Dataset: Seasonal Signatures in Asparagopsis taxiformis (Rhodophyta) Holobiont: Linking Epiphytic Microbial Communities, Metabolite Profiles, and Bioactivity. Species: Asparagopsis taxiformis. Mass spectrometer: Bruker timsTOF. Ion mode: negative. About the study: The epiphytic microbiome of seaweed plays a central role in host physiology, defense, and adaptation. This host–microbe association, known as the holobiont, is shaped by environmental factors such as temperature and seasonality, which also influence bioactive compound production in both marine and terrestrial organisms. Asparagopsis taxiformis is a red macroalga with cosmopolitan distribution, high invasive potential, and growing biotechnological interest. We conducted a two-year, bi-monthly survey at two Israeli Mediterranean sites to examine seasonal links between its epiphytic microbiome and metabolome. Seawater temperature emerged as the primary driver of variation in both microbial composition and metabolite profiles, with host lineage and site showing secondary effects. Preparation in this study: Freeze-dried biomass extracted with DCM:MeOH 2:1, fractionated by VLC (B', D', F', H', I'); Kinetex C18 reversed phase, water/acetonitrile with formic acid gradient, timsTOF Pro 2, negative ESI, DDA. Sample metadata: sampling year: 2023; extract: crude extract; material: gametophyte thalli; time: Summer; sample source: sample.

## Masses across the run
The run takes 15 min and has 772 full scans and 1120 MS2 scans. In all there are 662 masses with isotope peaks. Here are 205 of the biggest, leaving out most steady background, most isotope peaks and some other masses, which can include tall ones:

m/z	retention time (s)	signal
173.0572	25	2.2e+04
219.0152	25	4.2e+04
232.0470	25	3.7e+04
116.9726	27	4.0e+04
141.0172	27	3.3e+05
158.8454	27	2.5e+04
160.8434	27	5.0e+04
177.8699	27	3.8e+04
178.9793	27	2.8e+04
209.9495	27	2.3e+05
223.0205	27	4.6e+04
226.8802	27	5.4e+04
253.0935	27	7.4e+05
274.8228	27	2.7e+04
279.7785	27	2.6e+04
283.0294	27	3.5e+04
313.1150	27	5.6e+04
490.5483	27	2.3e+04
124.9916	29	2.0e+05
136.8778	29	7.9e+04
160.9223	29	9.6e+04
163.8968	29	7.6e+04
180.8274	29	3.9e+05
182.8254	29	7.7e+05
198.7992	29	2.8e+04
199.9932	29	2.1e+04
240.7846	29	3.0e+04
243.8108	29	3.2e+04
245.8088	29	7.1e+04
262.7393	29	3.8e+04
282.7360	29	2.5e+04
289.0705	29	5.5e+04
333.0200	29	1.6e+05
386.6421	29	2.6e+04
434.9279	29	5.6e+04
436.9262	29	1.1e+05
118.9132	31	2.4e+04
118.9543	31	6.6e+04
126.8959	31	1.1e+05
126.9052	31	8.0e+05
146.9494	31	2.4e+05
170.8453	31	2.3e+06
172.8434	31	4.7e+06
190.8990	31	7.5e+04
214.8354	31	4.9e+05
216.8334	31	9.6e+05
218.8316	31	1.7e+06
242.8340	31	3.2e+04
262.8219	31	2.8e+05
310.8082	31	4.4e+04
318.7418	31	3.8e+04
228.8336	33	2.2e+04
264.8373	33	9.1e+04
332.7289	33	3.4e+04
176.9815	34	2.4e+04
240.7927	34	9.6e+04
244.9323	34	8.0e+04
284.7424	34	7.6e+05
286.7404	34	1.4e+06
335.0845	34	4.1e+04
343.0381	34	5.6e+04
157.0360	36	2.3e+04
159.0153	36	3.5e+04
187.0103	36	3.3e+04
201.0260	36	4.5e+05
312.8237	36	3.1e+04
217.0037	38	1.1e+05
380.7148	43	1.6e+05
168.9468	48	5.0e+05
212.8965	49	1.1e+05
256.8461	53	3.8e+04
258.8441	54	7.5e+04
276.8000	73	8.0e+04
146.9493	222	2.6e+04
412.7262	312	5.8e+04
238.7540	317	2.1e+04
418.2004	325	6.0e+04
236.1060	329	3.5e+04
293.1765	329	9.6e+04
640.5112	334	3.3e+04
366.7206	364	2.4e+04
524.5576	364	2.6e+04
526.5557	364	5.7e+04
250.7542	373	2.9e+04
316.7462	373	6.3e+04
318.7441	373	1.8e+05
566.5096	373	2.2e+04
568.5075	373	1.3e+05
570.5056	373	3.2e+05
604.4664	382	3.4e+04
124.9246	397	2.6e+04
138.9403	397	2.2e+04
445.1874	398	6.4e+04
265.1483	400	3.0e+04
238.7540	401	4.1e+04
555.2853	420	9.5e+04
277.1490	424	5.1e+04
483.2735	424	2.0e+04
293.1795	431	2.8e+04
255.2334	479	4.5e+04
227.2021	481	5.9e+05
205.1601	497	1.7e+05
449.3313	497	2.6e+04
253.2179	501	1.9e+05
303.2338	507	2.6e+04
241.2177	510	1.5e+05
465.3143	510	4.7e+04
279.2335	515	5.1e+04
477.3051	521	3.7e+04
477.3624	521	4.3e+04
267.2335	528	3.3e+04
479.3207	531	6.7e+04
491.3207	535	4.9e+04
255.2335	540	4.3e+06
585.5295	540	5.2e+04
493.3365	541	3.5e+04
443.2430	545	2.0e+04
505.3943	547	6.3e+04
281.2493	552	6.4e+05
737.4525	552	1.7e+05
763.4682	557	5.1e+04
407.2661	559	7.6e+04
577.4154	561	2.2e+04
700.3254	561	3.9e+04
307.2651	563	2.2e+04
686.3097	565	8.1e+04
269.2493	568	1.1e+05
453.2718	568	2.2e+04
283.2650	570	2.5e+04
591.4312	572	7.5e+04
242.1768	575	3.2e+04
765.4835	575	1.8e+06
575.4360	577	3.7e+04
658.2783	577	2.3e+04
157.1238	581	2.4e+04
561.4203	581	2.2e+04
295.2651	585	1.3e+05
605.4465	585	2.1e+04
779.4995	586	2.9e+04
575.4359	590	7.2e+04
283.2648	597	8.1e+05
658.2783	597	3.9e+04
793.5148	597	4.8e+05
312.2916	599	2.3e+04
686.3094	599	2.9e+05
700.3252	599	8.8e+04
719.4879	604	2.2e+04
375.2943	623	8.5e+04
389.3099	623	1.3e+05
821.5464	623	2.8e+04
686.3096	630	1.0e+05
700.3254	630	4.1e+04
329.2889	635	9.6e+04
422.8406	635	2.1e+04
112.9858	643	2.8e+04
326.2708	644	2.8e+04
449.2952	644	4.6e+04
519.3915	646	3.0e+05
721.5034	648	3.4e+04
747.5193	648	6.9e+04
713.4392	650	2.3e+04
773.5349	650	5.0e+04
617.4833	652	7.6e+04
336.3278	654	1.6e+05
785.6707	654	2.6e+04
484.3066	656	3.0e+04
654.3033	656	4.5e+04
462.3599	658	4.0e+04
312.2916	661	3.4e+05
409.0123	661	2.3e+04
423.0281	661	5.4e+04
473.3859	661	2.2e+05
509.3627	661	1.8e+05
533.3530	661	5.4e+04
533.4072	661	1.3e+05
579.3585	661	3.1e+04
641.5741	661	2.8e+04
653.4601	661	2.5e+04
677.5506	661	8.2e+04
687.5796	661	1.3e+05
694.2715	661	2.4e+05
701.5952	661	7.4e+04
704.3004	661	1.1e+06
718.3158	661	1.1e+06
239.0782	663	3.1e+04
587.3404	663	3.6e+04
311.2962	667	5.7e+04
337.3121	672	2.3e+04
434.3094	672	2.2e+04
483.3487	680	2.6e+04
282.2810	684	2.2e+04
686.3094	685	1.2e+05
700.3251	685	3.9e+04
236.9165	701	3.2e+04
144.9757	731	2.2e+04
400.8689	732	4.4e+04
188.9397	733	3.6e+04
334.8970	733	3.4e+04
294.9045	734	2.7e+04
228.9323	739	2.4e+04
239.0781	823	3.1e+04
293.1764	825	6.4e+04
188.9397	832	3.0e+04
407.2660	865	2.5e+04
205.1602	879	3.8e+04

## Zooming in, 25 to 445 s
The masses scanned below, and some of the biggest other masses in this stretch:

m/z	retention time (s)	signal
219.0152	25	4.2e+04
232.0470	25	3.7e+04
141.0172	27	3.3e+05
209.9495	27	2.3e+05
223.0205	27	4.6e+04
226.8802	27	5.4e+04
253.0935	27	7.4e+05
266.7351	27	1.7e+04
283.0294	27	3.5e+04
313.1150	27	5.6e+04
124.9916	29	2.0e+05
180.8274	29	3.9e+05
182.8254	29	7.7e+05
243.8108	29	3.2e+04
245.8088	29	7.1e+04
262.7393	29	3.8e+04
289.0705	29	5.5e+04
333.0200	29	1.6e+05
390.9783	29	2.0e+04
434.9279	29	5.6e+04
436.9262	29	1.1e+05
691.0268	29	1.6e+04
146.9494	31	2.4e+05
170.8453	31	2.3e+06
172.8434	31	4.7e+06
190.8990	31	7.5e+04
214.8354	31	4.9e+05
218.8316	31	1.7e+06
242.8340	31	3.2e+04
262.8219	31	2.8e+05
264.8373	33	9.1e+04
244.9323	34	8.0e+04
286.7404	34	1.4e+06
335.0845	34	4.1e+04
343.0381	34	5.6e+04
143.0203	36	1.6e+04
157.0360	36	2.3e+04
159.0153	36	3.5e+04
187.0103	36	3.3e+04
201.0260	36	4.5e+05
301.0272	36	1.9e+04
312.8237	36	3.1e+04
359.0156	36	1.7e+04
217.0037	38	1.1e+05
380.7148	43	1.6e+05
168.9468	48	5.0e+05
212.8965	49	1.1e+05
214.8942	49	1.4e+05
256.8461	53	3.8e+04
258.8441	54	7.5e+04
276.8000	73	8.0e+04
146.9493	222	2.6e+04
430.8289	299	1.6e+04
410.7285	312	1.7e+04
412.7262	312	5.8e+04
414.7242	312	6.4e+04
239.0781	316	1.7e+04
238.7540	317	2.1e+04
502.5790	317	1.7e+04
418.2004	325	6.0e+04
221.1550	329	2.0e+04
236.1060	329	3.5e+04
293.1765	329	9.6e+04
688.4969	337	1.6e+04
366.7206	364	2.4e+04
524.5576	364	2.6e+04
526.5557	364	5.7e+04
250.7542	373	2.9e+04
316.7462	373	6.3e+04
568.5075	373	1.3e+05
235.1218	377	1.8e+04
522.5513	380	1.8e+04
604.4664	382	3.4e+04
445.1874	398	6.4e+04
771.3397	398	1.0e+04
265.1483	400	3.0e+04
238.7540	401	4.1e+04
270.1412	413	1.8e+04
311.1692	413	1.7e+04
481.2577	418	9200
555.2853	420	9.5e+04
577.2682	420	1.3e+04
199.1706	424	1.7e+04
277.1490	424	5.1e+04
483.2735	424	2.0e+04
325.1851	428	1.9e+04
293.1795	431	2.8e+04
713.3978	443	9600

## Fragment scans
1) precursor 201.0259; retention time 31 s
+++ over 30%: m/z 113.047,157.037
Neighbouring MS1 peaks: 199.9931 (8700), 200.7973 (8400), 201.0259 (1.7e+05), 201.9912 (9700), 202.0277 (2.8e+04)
Best ion formula, uncertain: C5H5N4O5-. This scan alone may not settle the call. Estimated probability 0.78.
Annotated peaks:
157.037 C4H5N4O3- loss of CO2

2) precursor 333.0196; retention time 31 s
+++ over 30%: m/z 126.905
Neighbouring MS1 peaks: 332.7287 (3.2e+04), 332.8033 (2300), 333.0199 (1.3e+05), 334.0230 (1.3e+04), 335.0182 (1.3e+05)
Best ion formula, uncertain: C9H18BrO8-. This scan alone may not settle the call. Some main peaks are unassigned, so the spectrum may be mixed.

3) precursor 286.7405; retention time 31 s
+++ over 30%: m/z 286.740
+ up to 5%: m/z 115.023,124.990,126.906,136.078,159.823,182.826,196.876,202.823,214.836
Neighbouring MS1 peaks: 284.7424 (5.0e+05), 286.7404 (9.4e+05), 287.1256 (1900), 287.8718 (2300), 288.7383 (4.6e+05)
Likely inorganic or metal-containing ion. This scan alone may not settle the call. Estimated probability 0.78.

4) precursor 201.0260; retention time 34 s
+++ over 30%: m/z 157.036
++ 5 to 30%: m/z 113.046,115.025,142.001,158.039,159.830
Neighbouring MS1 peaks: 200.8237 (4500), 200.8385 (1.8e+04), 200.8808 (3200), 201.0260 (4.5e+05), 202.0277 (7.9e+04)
Mass differences fit CO2 to 157.036, C3H2O3 to 115.025.

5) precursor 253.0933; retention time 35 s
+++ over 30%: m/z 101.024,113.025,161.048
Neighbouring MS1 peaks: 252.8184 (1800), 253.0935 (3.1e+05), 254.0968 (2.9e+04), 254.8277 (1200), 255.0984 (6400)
Ion C9H17O8-, likely [M-H]- of C9H18O8; structure open. This scan alone may not settle the call. Estimated probability 0.87.
Structure candidates for C9H18O8 [M-H]-, most likely first:
OCC(O)COC1OC(CO)C(O)C(O)C1O 35%
2-(alpha-galactosyl)glycerol, OCC(CO)OC1OC(CO)C(O)C(O)C1O 23%
Calditol, OCC(O)COC1C(O)C(O)C(O)C1(O)CO 3%
1-O-glyceryl beta-galactofuranoside, OCC(O)COC1OC(C(O)CO)C(O)C1O 3%
none of these 36%
Annotated peaks:
101.024 C4H5O3-
113.025 C5H5O3-

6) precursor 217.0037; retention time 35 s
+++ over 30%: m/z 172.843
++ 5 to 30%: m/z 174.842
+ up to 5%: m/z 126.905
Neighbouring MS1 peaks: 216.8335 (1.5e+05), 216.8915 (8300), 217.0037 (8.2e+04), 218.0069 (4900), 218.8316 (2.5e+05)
Likely inorganic or metal-containing ion. Estimated probability 0.80. The spectrum may be mixed.

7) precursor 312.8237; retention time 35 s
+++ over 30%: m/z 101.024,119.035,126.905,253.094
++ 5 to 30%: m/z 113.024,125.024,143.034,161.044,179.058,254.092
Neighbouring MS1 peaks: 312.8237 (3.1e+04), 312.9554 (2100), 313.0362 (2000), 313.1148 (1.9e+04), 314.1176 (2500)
No annotation.

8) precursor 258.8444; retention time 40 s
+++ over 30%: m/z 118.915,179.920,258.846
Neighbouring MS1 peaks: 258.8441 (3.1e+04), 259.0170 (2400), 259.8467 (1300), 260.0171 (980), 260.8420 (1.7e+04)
Likely inorganic or metal-containing ion. This scan alone may not settle the call. Estimated probability 0.78.

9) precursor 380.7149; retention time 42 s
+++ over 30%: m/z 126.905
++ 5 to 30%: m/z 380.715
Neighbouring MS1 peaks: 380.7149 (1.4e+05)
Likely inorganic or metal-containing ion. This scan alone may not settle the call. Estimated probability 0.78.

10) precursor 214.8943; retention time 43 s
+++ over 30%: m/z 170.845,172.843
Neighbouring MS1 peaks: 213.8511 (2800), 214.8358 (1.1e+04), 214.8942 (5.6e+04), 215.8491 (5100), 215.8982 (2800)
Likely inorganic or metal-containing ion. This scan alone may not settle the call. Estimated probability 0.78.

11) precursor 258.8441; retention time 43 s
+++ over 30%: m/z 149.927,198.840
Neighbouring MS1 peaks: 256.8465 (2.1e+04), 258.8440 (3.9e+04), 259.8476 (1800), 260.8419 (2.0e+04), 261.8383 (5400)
Likely inorganic or metal-containing ion. This scan alone may not settle the call. Estimated probability 0.78.

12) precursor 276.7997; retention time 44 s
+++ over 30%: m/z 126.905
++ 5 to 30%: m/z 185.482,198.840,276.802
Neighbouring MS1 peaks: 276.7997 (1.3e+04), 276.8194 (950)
Likely inorganic or metal-containing ion. This scan alone may not settle the call. Estimated probability 0.78.

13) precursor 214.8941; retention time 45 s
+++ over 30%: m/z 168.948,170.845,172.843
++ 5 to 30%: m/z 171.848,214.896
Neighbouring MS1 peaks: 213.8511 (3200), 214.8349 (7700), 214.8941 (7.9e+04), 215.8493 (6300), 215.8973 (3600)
Likely inorganic or metal-containing ion. This scan alone may not settle the call. Estimated probability 0.78.

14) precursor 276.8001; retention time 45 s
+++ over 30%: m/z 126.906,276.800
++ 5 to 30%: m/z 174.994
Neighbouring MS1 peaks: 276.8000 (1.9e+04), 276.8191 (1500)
Likely inorganic or metal-containing ion. This scan alone may not settle the call. Estimated probability 0.78.

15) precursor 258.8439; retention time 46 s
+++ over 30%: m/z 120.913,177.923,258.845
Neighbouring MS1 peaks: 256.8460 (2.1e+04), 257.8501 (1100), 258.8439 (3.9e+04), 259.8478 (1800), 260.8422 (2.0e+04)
Likely inorganic or metal-containing ion. This scan alone may not settle the call. Estimated probability 0.78.

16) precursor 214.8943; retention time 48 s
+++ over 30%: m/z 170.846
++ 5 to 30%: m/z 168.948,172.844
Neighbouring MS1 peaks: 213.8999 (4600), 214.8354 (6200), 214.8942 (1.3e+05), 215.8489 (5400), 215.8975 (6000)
Likely inorganic or metal-containing ion. This scan alone may not settle the call. Estimated probability 0.78.

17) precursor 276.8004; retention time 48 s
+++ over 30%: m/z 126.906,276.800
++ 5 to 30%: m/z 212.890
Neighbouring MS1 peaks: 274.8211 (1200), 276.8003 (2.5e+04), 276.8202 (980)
Likely inorganic or metal-containing ion. This scan alone may not settle the call. Estimated probability 0.78.

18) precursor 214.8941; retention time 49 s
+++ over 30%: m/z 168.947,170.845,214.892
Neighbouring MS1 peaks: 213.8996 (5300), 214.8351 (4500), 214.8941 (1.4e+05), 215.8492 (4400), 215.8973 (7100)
Likely inorganic or metal-containing ion. This scan alone may not settle the call. Estimated probability 0.78.

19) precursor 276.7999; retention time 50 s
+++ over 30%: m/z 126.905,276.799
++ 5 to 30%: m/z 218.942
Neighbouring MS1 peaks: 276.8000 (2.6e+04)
Likely inorganic or metal-containing ion. This scan alone may not settle the call. Estimated probability 0.78.

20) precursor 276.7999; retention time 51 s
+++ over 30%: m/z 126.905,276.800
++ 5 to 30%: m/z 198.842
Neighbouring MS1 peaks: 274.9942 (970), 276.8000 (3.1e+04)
Likely inorganic or metal-containing ion. This scan alone may not settle the call. Estimated probability 0.78.

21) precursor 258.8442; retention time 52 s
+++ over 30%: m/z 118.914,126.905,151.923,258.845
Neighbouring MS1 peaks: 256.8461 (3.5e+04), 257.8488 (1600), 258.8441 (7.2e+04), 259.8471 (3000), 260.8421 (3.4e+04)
Likely inorganic or metal-containing ion. This scan alone may not settle the call. Estimated probability 0.78.

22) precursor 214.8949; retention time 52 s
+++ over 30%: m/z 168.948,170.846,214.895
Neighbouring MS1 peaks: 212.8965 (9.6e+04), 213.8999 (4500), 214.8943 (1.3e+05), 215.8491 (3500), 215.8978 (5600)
Likely inorganic or metal-containing ion. This scan alone may not settle the call. Estimated probability 0.75.

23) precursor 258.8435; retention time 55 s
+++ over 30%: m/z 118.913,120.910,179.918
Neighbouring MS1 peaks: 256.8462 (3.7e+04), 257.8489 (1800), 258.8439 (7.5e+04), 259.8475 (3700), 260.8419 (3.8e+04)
Likely inorganic or metal-containing ion. This scan alone may not settle the call. Estimated probability 0.78.

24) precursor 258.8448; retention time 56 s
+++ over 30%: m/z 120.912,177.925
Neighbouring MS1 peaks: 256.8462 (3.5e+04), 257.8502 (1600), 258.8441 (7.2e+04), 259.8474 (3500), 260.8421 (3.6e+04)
Likely inorganic or metal-containing ion. This scan alone may not settle the call. Estimated probability 0.78.

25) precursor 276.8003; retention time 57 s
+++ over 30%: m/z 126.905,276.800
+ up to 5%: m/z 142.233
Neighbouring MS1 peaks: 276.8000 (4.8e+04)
Likely inorganic or metal-containing ion. This scan alone may not settle the call. Estimated probability 0.78.

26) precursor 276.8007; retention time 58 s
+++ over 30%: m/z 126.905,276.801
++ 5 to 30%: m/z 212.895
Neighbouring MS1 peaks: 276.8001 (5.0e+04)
Likely inorganic or metal-containing ion. This scan alone may not settle the call. Estimated probability 0.77.

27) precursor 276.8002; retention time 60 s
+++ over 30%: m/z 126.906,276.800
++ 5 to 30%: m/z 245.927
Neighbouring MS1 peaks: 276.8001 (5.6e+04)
Likely inorganic or metal-containing ion. This scan alone may not settle the call. Estimated probability 0.78.

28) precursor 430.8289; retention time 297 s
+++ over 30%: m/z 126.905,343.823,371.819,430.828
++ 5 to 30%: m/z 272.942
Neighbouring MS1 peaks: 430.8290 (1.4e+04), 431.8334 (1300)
Likely inorganic or metal-containing ion. Estimated probability 0.80.

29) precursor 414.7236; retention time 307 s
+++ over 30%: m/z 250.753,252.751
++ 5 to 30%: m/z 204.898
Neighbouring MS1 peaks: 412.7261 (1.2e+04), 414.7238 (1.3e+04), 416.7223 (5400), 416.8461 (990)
Likely inorganic or metal-containing ion. Estimated probability 0.80.

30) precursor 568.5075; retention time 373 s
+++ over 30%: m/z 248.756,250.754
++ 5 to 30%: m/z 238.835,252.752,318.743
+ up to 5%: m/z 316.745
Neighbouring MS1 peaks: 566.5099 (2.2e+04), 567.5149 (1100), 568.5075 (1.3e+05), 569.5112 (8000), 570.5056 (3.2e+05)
Likely inorganic or metal-containing ion. Estimated probability 0.80.

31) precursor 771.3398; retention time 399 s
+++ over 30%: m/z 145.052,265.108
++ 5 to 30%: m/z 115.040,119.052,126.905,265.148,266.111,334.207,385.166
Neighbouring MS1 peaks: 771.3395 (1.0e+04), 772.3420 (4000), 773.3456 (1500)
Not annotated.

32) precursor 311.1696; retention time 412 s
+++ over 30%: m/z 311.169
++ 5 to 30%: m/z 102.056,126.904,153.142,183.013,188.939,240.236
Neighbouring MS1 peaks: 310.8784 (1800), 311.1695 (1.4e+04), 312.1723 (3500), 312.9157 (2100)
Ion C17H27O3S-, likely [M-H]- of C17H28O3S; structure open.

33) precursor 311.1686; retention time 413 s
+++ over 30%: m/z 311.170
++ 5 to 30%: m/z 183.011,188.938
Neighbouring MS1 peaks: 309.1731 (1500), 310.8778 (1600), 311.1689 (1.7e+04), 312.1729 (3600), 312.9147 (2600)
Composition C17H27O3S-; not identified further. This scan alone may not settle the call.

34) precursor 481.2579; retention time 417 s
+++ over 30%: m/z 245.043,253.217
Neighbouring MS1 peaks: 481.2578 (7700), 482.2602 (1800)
A weak lead: LPG 16:1, C22H43O9P, [M-H]-. Estimated probability 0.82.
Annotated peaks:
245.043 C6H14O8P-
253.217 C16H29O2-

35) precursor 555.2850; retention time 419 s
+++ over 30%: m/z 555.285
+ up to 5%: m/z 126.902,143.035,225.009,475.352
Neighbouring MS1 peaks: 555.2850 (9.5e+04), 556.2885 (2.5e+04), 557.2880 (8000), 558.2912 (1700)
Best ion formula, uncertain: C25H47O11S-.

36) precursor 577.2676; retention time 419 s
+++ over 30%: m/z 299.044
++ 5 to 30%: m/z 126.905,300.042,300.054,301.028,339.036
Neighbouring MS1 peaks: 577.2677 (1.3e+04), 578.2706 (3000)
A weak lead: SQMG 16:0, C25H48O11S, [M+Na-2H]-. Another ion of the same compound would help confirm this. Estimated probability 0.55.
Annotated peaks:
299.044 C9H15O9S-
339.036 C9H16NaO10S-

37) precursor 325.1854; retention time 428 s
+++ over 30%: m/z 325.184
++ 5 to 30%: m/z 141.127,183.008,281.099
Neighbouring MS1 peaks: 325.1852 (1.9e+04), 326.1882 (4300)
Composition C18H29O3S-; not identified further. This scan alone may not settle the call.

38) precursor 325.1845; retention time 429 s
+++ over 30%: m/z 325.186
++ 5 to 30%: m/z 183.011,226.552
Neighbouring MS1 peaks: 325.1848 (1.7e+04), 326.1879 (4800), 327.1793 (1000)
Composition C18H29O3S-; not identified further. This scan alone may not settle the call.

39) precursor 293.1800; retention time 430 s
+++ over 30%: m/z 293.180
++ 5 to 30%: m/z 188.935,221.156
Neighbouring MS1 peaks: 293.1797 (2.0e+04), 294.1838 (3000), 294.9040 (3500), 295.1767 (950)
Composition C14H29O4S-; not identified further. This scan alone may not settle the call. Estimated probability 0.96.
Structure candidates for C14H30O4S [M-H]-, most likely first:
sodium-tetradecyl-sulfate, CCCCC(CC)CCC(CC(C)C)OS(=O)(=O)O 31%
Myristyl sulfate, CCCCCCCCCCCCCCOS(=O)(=O)O 3%
none of these 66%
Annotated peaks:
221.156 C14H21O2-
293.180 precursor

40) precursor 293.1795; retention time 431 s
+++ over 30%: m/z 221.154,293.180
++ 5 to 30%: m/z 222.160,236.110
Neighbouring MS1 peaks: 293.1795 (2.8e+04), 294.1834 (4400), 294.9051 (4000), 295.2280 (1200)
Best ion formula, uncertain: C14H29O4S-. This scan alone may not settle the call. Estimated probability 0.83.
Structure candidates for C14H30O4S [M-H]-, most likely first:
Myristyl sulfate, CCCCCCCCCCCCCCOS(=O)(=O)O 11%
sodium-tetradecyl-sulfate, CCCCC(CC)CCC(CC(C)C)OS(=O)(=O)O 11%
none of these 78%
Annotated peaks:
221.154 C14H21O2-
293.180 precursor

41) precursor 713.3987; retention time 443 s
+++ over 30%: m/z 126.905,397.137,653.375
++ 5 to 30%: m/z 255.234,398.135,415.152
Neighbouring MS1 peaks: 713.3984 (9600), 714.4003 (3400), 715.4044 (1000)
Best ion formula, uncertain: C33H61O16-.
Annotated peaks:
255.234 C16H31O2-
397.137 C15H25O12-
653.375 C31H57O14- loss of C2H4O2

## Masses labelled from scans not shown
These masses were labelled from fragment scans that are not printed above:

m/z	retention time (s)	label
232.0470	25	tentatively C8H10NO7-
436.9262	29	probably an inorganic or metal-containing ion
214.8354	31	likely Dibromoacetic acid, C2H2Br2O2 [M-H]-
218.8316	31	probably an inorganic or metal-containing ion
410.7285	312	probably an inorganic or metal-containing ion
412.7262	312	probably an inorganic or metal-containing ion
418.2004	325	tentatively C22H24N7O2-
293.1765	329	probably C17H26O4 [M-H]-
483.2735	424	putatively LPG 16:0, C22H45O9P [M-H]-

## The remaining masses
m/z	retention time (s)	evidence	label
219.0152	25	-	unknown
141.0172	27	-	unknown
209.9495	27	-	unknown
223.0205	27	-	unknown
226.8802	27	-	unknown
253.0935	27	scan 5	probably C9H18O8 [M-H]-
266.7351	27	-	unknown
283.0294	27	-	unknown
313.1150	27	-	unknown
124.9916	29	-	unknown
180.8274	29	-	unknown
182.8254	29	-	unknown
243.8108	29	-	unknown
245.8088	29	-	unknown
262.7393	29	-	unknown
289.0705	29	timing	probably [M+Cl]- of the molecule that gives 253.0935 (C9H18O8)
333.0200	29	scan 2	tentatively C9H18BrO8- (the spectrum may be mixed)
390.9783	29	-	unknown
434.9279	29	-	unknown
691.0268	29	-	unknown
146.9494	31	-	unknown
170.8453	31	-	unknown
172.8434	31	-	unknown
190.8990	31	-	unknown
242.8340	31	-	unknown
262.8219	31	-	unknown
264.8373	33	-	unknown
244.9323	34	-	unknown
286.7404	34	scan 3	probably an inorganic or metal-containing ion
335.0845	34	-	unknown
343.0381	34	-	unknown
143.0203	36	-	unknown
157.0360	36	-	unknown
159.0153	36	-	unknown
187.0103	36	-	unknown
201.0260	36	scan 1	tentatively C5H5N4O5-
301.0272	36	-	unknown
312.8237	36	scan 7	unknown
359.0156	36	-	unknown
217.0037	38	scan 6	probably an inorganic or metal-containing ion
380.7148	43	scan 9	probably an inorganic or metal-containing ion
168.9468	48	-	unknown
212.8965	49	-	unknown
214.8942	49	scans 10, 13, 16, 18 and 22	probably an inorganic or metal-containing ion
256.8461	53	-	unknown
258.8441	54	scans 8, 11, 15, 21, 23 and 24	probably an inorganic or metal-containing ion
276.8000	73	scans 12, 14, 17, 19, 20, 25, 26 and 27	probably an inorganic or metal-containing ion
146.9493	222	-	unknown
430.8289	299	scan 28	probably an inorganic or metal-containing ion
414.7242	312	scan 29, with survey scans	probably an isotope peak of 412.7262
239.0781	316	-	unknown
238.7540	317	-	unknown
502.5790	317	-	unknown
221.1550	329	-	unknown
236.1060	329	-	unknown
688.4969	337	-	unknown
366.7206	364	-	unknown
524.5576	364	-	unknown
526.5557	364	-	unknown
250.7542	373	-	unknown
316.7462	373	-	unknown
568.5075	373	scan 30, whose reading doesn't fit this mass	unknown
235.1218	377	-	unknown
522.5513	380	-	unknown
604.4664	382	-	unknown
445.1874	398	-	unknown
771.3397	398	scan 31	unknown
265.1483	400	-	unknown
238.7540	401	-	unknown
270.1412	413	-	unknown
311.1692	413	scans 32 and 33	probably C17H28O3S [M-H]-
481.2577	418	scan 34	tentatively LPG 16:1, C22H43O9P [M-H]-
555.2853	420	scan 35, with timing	probably [M-H]- of the molecule that gives 577.2682 (tentatively SQMG 16:0)
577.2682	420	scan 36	tentatively SQMG 16:0, C25H48O11S [M+Na-2H]-
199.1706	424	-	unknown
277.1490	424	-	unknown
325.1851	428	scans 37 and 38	probably C18H29O3S-
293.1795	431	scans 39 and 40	probably C14H29O4S-
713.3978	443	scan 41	tentatively C33H61O16-

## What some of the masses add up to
- At 27 s, 2 masses probably come from one molecule, C9H18O8: 253.0935 [M-H]- and 289.0705 [M+Cl]-.
- At 420 s, 2 masses probably come from one molecule, tentatively SQMG 16:0 (C25H48O11S): 577.2682 [M+Na-2H]- and 555.2853 [M-H]-.